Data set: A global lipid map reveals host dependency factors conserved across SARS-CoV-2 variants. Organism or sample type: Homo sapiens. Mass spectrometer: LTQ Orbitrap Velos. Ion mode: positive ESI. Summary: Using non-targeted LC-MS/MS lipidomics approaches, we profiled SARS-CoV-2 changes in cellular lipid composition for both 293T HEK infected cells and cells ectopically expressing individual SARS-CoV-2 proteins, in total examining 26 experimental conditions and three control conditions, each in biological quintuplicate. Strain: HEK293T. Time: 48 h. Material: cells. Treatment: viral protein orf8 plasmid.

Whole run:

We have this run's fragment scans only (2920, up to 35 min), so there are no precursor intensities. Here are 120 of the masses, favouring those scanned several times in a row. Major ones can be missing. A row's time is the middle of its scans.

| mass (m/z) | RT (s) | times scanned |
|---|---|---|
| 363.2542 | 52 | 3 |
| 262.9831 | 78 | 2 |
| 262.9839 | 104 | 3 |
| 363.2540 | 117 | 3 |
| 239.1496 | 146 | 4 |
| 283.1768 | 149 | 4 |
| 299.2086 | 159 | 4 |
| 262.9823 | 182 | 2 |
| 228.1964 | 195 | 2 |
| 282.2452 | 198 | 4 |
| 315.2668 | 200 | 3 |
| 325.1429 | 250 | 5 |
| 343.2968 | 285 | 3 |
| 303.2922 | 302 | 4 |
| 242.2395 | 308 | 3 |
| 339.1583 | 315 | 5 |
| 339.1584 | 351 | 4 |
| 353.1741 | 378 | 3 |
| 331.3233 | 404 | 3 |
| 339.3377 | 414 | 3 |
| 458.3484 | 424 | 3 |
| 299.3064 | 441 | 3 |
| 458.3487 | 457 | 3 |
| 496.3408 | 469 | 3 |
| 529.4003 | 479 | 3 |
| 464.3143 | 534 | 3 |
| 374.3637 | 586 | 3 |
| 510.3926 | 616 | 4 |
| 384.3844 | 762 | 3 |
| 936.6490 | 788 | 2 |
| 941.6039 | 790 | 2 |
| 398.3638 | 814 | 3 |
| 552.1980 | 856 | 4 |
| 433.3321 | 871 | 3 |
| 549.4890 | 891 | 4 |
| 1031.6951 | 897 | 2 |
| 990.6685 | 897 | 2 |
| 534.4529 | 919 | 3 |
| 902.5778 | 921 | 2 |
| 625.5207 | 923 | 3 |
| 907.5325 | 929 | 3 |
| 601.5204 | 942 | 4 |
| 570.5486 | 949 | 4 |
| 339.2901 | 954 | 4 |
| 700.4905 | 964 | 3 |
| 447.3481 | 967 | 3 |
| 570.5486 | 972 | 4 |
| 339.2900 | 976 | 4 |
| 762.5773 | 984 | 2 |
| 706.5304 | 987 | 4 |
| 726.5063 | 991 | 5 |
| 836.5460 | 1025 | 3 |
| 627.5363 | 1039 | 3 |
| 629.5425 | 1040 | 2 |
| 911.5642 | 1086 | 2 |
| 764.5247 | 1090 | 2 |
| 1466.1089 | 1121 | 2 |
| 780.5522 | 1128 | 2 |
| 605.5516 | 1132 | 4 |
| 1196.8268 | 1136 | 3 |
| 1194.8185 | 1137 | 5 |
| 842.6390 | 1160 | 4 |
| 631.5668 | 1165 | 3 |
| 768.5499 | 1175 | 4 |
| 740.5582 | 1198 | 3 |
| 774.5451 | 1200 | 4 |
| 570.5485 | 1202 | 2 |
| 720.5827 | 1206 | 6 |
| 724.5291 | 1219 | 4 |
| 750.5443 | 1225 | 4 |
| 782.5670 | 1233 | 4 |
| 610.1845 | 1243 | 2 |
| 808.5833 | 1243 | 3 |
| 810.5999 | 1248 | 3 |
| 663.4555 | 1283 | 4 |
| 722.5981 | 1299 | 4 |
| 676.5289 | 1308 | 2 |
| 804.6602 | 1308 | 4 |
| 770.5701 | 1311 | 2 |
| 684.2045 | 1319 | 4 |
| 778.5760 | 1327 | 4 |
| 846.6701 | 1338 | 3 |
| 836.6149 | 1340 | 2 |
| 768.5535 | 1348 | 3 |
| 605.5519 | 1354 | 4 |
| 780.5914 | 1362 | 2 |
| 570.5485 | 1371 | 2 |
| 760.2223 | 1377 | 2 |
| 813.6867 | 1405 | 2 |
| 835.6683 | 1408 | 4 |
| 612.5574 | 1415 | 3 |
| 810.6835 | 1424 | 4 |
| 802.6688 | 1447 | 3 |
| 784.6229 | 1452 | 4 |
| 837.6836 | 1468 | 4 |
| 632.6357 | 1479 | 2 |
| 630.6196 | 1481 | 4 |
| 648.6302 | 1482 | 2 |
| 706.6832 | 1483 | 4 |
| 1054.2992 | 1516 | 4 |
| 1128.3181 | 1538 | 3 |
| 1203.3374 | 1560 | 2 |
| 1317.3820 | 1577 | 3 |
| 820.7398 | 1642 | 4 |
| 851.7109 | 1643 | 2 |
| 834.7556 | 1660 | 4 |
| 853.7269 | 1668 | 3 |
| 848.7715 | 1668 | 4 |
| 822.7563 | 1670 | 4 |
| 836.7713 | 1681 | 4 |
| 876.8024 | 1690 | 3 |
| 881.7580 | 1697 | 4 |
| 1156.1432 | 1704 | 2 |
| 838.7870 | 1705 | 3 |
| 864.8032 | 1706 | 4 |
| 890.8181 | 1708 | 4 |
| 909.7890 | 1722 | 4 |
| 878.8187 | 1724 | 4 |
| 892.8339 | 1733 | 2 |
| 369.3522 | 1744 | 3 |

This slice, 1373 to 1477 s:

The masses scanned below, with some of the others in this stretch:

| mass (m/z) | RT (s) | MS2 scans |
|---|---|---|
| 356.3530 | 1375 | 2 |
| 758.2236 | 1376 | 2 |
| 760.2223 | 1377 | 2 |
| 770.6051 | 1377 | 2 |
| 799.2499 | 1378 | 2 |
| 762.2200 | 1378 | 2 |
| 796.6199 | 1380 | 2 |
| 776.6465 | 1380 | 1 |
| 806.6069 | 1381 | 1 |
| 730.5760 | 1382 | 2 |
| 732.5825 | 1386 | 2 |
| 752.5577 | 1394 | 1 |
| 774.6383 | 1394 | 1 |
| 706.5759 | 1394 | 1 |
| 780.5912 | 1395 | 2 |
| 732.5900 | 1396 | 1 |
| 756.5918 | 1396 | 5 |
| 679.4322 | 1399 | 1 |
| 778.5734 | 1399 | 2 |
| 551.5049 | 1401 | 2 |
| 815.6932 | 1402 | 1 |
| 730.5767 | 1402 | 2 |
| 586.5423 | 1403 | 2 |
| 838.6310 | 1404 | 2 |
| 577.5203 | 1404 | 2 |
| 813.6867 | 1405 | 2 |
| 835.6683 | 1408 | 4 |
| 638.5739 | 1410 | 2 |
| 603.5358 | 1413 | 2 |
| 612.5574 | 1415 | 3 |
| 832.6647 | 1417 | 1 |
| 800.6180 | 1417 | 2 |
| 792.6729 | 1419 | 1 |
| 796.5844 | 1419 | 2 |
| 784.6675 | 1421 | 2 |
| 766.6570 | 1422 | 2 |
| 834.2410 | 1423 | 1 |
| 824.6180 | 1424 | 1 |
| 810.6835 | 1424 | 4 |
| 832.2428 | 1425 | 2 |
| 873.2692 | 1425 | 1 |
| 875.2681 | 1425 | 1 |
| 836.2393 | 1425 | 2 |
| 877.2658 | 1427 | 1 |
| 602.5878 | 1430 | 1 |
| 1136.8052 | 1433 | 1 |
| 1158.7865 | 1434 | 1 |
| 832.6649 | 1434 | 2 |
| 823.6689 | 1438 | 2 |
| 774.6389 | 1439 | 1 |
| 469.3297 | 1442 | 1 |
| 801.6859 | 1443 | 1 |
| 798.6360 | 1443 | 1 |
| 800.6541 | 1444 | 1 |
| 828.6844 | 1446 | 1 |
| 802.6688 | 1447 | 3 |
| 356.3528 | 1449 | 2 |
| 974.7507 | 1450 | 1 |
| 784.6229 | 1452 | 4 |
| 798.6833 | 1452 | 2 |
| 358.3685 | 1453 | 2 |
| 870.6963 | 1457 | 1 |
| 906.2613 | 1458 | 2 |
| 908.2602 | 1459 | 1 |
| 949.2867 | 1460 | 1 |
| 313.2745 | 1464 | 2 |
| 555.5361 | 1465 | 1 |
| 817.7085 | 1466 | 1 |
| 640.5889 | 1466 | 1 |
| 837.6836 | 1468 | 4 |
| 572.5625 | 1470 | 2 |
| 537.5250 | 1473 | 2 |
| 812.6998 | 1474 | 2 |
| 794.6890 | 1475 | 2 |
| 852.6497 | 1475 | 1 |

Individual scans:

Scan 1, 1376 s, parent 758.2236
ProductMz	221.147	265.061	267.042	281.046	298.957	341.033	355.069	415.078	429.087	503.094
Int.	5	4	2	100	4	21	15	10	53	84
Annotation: Likely siloxane background ion. This scan alone may not settle the call.

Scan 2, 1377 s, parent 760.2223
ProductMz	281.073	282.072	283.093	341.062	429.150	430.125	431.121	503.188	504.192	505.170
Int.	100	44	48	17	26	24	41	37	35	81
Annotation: Likely siloxane background ion. This scan alone may not settle the call.

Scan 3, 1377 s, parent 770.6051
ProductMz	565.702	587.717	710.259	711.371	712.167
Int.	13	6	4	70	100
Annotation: Ion formula probably C44H85NO7P+. Some main peaks are unassigned, so the spectrum may be mixed.

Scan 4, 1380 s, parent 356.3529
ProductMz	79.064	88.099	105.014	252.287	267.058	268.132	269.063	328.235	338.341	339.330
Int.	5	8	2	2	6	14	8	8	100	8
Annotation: Composition C22H46NO2+; not identified further.

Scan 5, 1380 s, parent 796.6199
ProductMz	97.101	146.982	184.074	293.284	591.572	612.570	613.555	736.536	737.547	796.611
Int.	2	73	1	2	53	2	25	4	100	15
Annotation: Ion formula probably C44H88NNaO7P+. Class: Glycerophospholipids.
Peak assignments:
737.547: C41H79NaO7P+ (loss of C3H9N)
146.982: C2H5NaO4P+

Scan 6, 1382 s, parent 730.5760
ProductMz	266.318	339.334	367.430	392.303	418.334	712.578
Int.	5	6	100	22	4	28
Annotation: Ion formula probably C41H81NO7P+.
Peak assignments:
367.430: C26H55+

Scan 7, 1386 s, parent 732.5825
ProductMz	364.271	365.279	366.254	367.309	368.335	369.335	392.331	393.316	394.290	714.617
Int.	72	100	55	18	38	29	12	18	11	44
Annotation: Ion formula probably C41H81NO7P+. What was isolated is the M+2 isotope of that ion.

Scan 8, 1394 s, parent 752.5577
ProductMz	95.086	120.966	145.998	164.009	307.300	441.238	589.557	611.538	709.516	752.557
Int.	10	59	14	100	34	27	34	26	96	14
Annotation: C41H80NNaO7P+; most likely C41H80NO7P as [M+Na]+. No structure assigned. Class: Glycerophospholipids. This scan alone may not settle the call.
Peak assignments:
752.557: precursor
709.516: C39H75NaO7P+ (loss of C2H5N)
611.538: C39H72NaO3+
441.238: C21H39NaO6P+
307.300: C21H39O+
164.009: C2H8NNaO4P+
145.998: C2H6NNaO3P+
95.086: C7H11+

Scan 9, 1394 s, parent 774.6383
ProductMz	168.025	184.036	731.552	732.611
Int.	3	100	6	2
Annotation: Ion formula probably C44H89NO7P+. This scan alone may not settle the call.

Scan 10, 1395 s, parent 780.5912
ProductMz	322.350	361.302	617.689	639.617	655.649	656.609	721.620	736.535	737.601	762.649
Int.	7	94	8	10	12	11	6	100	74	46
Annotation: Ion formula probably C45H83NO7P+.

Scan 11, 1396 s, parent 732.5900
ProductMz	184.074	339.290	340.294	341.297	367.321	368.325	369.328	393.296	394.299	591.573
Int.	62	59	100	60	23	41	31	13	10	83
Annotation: Ion formula probably C41H83NO7P+. Class: Glycerophospholipids.
Peak assignments:
591.573: C39H75O3+
367.321: C23H43O3+
339.290: C21H39O3+
184.074: C5H15NO4P+

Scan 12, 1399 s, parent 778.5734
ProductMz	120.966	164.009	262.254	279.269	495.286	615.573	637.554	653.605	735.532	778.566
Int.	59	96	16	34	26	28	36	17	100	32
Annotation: C43H82NNaO7P+; most likely C43H82NO7P as [M+Na]+. No structure assigned. Class: Glycerophospholipids.
Peak assignments:
778.566: precursor
735.532: C41H77NaO7P+ (loss of C2H5N)
637.554: C41H74NaO3+
495.286: C25H45NaO6P+
279.269: C19H35O+
262.254: C18H32N+
164.009: C2H8NNaO4P+

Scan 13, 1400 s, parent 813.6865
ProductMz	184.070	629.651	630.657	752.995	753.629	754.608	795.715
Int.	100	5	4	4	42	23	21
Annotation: Ion formula probably C47H94N2O6P+.

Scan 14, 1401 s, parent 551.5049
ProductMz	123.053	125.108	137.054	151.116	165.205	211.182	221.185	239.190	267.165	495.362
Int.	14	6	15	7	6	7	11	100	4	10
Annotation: Composition C35H67O4+; not identified further. This scan alone may not settle the call.

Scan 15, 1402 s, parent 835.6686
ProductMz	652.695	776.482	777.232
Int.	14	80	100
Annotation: Composition C47H93N2NaO6P+; not identified further. This scan alone may not settle the call. Some main peaks are unassigned, so the spectrum may be mixed.

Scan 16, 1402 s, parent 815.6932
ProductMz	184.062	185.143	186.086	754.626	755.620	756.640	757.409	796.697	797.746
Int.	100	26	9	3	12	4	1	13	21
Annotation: Ion formula probably C47H94N2O6P+. What was isolated is the M+2 isotope of that ion.

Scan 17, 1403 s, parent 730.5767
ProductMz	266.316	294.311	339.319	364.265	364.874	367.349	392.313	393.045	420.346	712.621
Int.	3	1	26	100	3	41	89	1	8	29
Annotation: Ion formula probably C41H81NO7P+. Class: Glycerophospholipids. This scan alone may not settle the call.
Peak assignments:
364.265: C25H34NO+

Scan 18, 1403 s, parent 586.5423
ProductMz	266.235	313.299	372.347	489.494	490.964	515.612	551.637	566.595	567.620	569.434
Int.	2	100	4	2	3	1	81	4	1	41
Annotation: Composition C35H72NO5+; not identified further. This scan alone may not settle the call. Some main peaks are unassigned, so the spectrum may be mixed.

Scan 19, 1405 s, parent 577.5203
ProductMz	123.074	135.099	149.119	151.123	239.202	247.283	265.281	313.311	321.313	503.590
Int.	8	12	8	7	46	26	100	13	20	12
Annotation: Ion formula probably C37H69O4+. Some main peaks are unassigned, so the spectrum may be mixed.

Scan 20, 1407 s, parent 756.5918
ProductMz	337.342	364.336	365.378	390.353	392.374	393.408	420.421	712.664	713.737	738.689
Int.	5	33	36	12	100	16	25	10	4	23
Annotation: Elutes with scan 12, and together they fit one molecule, C43H82NO7P, as [M+Na]+ there and [M+H]+ here. So this ion is probably C43H83NO7P+.

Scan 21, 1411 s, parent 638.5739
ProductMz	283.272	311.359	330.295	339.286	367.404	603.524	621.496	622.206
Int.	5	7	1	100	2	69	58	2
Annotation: Ion formula probably C39H76NO5+.

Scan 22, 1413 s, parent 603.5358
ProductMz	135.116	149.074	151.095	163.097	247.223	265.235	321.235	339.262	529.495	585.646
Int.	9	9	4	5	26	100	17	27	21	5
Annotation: Ion formula probably C39H71O4+. Some main peaks are unassigned, so the spectrum may be mixed.

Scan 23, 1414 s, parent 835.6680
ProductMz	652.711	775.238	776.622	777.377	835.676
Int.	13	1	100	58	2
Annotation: Composition C47H93N2NaO6P+; not identified further. This scan alone may not settle the call.

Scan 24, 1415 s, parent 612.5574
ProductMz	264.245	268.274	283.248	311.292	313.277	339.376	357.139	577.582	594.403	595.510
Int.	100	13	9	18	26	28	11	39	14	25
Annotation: Ion formula probably C37H74NO5+.

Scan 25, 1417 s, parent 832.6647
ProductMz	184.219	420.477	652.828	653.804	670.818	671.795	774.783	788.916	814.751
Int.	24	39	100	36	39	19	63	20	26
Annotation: Ion formula probably C48H91NNaO8+. Another ion of the same compound would help confirm this.

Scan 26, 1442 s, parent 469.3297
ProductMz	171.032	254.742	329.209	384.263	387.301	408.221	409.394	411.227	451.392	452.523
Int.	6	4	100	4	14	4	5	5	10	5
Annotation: Ion formula probably C28H46NaO4+.
Peak assignments:
329.209: C19H30NaO3+

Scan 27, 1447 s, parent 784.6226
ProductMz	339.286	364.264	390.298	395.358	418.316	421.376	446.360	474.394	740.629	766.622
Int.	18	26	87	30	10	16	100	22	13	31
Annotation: Ion formula probably C45H87NO7P+.

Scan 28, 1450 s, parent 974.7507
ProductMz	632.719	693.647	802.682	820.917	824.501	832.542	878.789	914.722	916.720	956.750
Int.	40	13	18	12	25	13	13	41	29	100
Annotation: Ion formula probably C54H104NO13+.

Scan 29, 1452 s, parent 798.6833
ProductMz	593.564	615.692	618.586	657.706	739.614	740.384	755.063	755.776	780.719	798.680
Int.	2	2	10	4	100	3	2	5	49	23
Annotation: Ion formula probably C47H92NO8+. This scan alone may not settle the call.

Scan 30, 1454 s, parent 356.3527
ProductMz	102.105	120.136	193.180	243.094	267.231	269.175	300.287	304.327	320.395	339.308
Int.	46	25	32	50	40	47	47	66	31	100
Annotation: Ion formula probably C22H46NO2+. Some main peaks are unassigned, so the spectrum may be mixed.

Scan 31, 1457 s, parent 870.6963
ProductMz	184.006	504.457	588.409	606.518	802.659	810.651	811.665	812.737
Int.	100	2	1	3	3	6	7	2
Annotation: Ion formula probably C50H97NO8P+.

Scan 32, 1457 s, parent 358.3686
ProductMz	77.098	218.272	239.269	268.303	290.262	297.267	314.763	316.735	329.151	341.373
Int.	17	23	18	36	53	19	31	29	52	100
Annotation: Ion formula probably C22H48NO2+.

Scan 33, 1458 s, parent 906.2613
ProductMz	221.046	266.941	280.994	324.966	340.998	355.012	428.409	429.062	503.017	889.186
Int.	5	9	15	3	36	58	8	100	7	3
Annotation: Likely siloxane background ion. This scan alone may not settle the call.

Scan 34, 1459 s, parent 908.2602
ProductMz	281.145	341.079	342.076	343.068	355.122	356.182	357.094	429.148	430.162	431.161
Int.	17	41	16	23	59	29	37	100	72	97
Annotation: Likely siloxane background ion. This scan alone may not settle the call.

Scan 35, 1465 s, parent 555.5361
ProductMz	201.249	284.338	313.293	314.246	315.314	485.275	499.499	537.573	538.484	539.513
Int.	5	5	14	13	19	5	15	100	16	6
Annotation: Ion formula probably C35H71O4+. Another ion of the same compound would help confirm this. Some main peaks are unassigned, so the spectrum may be mixed.

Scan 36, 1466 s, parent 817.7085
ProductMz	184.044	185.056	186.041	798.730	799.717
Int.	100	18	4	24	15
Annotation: Ion formula probably C47H96N2O6P+. What was isolated is the M+2 isotope of that ion.

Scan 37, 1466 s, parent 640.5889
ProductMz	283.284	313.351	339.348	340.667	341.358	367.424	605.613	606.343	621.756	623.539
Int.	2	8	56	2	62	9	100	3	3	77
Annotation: Ion formula probably C39H78NO5+. Some main peaks are unassigned, so the spectrum may be mixed.

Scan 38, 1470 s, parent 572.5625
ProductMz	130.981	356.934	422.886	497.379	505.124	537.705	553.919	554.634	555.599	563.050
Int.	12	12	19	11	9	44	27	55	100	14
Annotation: Ion formula probably C35H74NO4+. This scan alone may not settle the call.

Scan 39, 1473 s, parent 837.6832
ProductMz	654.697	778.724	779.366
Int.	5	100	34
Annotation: Ion formula probably C47H95N2NaO6P+. This scan alone may not settle the call. Some main peaks are unassigned, so the spectrum may be mixed.

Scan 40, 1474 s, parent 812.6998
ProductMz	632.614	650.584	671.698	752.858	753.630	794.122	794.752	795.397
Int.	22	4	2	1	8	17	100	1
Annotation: Ion formula probably C48H94NO8+. This scan alone may not settle the call. Some main peaks are unassigned, so the spectrum may be mixed.

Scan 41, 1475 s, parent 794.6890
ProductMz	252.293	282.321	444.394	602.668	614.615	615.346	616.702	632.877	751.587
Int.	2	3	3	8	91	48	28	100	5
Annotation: Ion formula probably C48H92NO7+. Some main peaks are unassigned, so the spectrum may be mixed.

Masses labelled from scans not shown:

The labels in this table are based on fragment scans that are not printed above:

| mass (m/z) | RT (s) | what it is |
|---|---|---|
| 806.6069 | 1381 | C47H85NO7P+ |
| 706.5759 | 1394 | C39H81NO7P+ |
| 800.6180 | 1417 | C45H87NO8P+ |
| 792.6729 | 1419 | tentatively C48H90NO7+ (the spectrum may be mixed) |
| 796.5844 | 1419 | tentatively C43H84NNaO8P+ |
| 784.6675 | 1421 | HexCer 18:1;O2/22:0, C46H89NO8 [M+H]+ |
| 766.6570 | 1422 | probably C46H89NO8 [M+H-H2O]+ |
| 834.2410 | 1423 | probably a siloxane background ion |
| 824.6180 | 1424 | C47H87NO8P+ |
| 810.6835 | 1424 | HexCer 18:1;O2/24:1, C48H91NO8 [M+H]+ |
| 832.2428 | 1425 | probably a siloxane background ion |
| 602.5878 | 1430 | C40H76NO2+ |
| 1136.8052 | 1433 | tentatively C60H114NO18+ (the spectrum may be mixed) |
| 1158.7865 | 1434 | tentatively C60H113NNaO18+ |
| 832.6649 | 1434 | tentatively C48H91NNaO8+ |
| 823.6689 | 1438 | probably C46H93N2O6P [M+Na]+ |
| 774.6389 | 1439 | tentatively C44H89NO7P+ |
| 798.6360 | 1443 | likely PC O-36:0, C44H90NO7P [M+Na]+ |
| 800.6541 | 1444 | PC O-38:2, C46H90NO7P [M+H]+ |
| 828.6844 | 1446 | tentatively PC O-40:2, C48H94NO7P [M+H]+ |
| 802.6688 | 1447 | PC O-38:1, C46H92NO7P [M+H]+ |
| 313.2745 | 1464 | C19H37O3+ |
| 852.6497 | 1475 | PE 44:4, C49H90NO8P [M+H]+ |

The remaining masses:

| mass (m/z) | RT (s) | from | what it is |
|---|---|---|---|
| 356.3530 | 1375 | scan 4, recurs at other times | probably C22H46NO2+ (perhaps background, or a peak's tail) |
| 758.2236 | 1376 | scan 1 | probably a siloxane background ion |
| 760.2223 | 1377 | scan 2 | probably a siloxane background ion |
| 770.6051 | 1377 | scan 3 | tentatively C44H85NO7P+ (the spectrum may be mixed) |
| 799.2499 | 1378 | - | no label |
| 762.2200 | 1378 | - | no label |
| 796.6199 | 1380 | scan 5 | tentatively C44H88NNaO7P+ |
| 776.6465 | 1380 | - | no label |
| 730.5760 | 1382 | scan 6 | tentatively C41H81NO7P+ |
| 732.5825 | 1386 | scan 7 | perhaps an isotope peak of C41H81NO7P+ |
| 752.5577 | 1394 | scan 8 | probably C41H80NO7P [M+Na]+ |
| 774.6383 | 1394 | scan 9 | tentatively C44H89NO7P+ |
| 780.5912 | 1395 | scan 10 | tentatively C45H83NO7P+ |
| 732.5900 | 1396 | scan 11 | tentatively C41H83NO7P+ |
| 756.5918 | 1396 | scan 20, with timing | probably [M+H]+ of the molecule that gives 778.5734 (C43H82NO7P) |
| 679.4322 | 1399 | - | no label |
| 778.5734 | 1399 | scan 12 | probably C43H82NO7P [M+Na]+ |
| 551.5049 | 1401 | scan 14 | probably C35H67O4+ |
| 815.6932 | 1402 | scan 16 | perhaps an isotope peak of C47H94N2O6P+ |
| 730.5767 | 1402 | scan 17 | tentatively C41H81NO7P+ |
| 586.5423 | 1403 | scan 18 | probably C35H72NO5+ (the spectrum may be mixed) |
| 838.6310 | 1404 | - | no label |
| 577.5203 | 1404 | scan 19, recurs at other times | tentatively C37H69O4+ (the spectrum may be mixed) (perhaps background, or a peak's tail) |
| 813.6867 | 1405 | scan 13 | tentatively C47H94N2O6P+ |
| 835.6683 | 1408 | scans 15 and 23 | probably C47H93N2NaO6P+ (the spectrum may be mixed) |
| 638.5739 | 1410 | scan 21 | tentatively C39H76NO5+ |
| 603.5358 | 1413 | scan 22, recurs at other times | tentatively C39H71O4+ (the spectrum may be mixed) (perhaps background, or a peak's tail) |
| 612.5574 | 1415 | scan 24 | tentatively C37H74NO5+ |
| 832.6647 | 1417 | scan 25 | tentatively C48H91NNaO8+ |
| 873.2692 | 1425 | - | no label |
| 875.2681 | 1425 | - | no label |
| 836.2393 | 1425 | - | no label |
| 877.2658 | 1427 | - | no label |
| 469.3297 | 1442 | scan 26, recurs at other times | tentatively C28H46NaO4+ (perhaps background, or a peak's tail) |
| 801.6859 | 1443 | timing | probably [M+H]+ of the molecule that gives 823.6689 (C46H93N2O6P) |
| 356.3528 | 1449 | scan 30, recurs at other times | tentatively C22H46NO2+ (the spectrum may be mixed) (perhaps background, or a peak's tail) |
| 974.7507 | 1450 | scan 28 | tentatively C54H104NO13+ |
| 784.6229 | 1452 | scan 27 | tentatively C45H87NO7P+ |
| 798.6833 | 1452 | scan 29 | tentatively C47H92NO8+ |
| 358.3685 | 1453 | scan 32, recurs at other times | tentatively C22H48NO2+ (perhaps background, or a peak's tail) |
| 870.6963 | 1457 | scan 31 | tentatively C50H97NO8P+ |
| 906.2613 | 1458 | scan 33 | probably a siloxane background ion |
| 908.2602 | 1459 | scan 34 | probably a siloxane background ion |
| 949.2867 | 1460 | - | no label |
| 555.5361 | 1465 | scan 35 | tentatively C35H71O4+ (the spectrum may be mixed) |
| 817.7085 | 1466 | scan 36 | perhaps an isotope peak of C47H96N2O6P+ |
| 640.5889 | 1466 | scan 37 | tentatively C39H78NO5+ (the spectrum may be mixed) |
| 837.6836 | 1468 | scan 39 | tentatively C47H95N2NaO6P+ (the spectrum may be mixed) |
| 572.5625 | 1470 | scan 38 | tentatively C35H74NO4+ |
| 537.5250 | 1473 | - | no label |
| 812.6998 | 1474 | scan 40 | tentatively C48H94NO8+ (the spectrum may be mixed) |
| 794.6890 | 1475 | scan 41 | tentatively C48H92NO7+ (the spectrum may be mixed) |

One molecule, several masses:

- At 1399 s, 2 masses probably come from one molecule, C43H82NO7P: 778.5734 [M+Na]+ and 756.5918 [M+H]+.
- At 1438 s, 2 masses probably come from one molecule, C46H93N2O6P: 823.6689 [M+Na]+ and 801.6859 [M+H]+.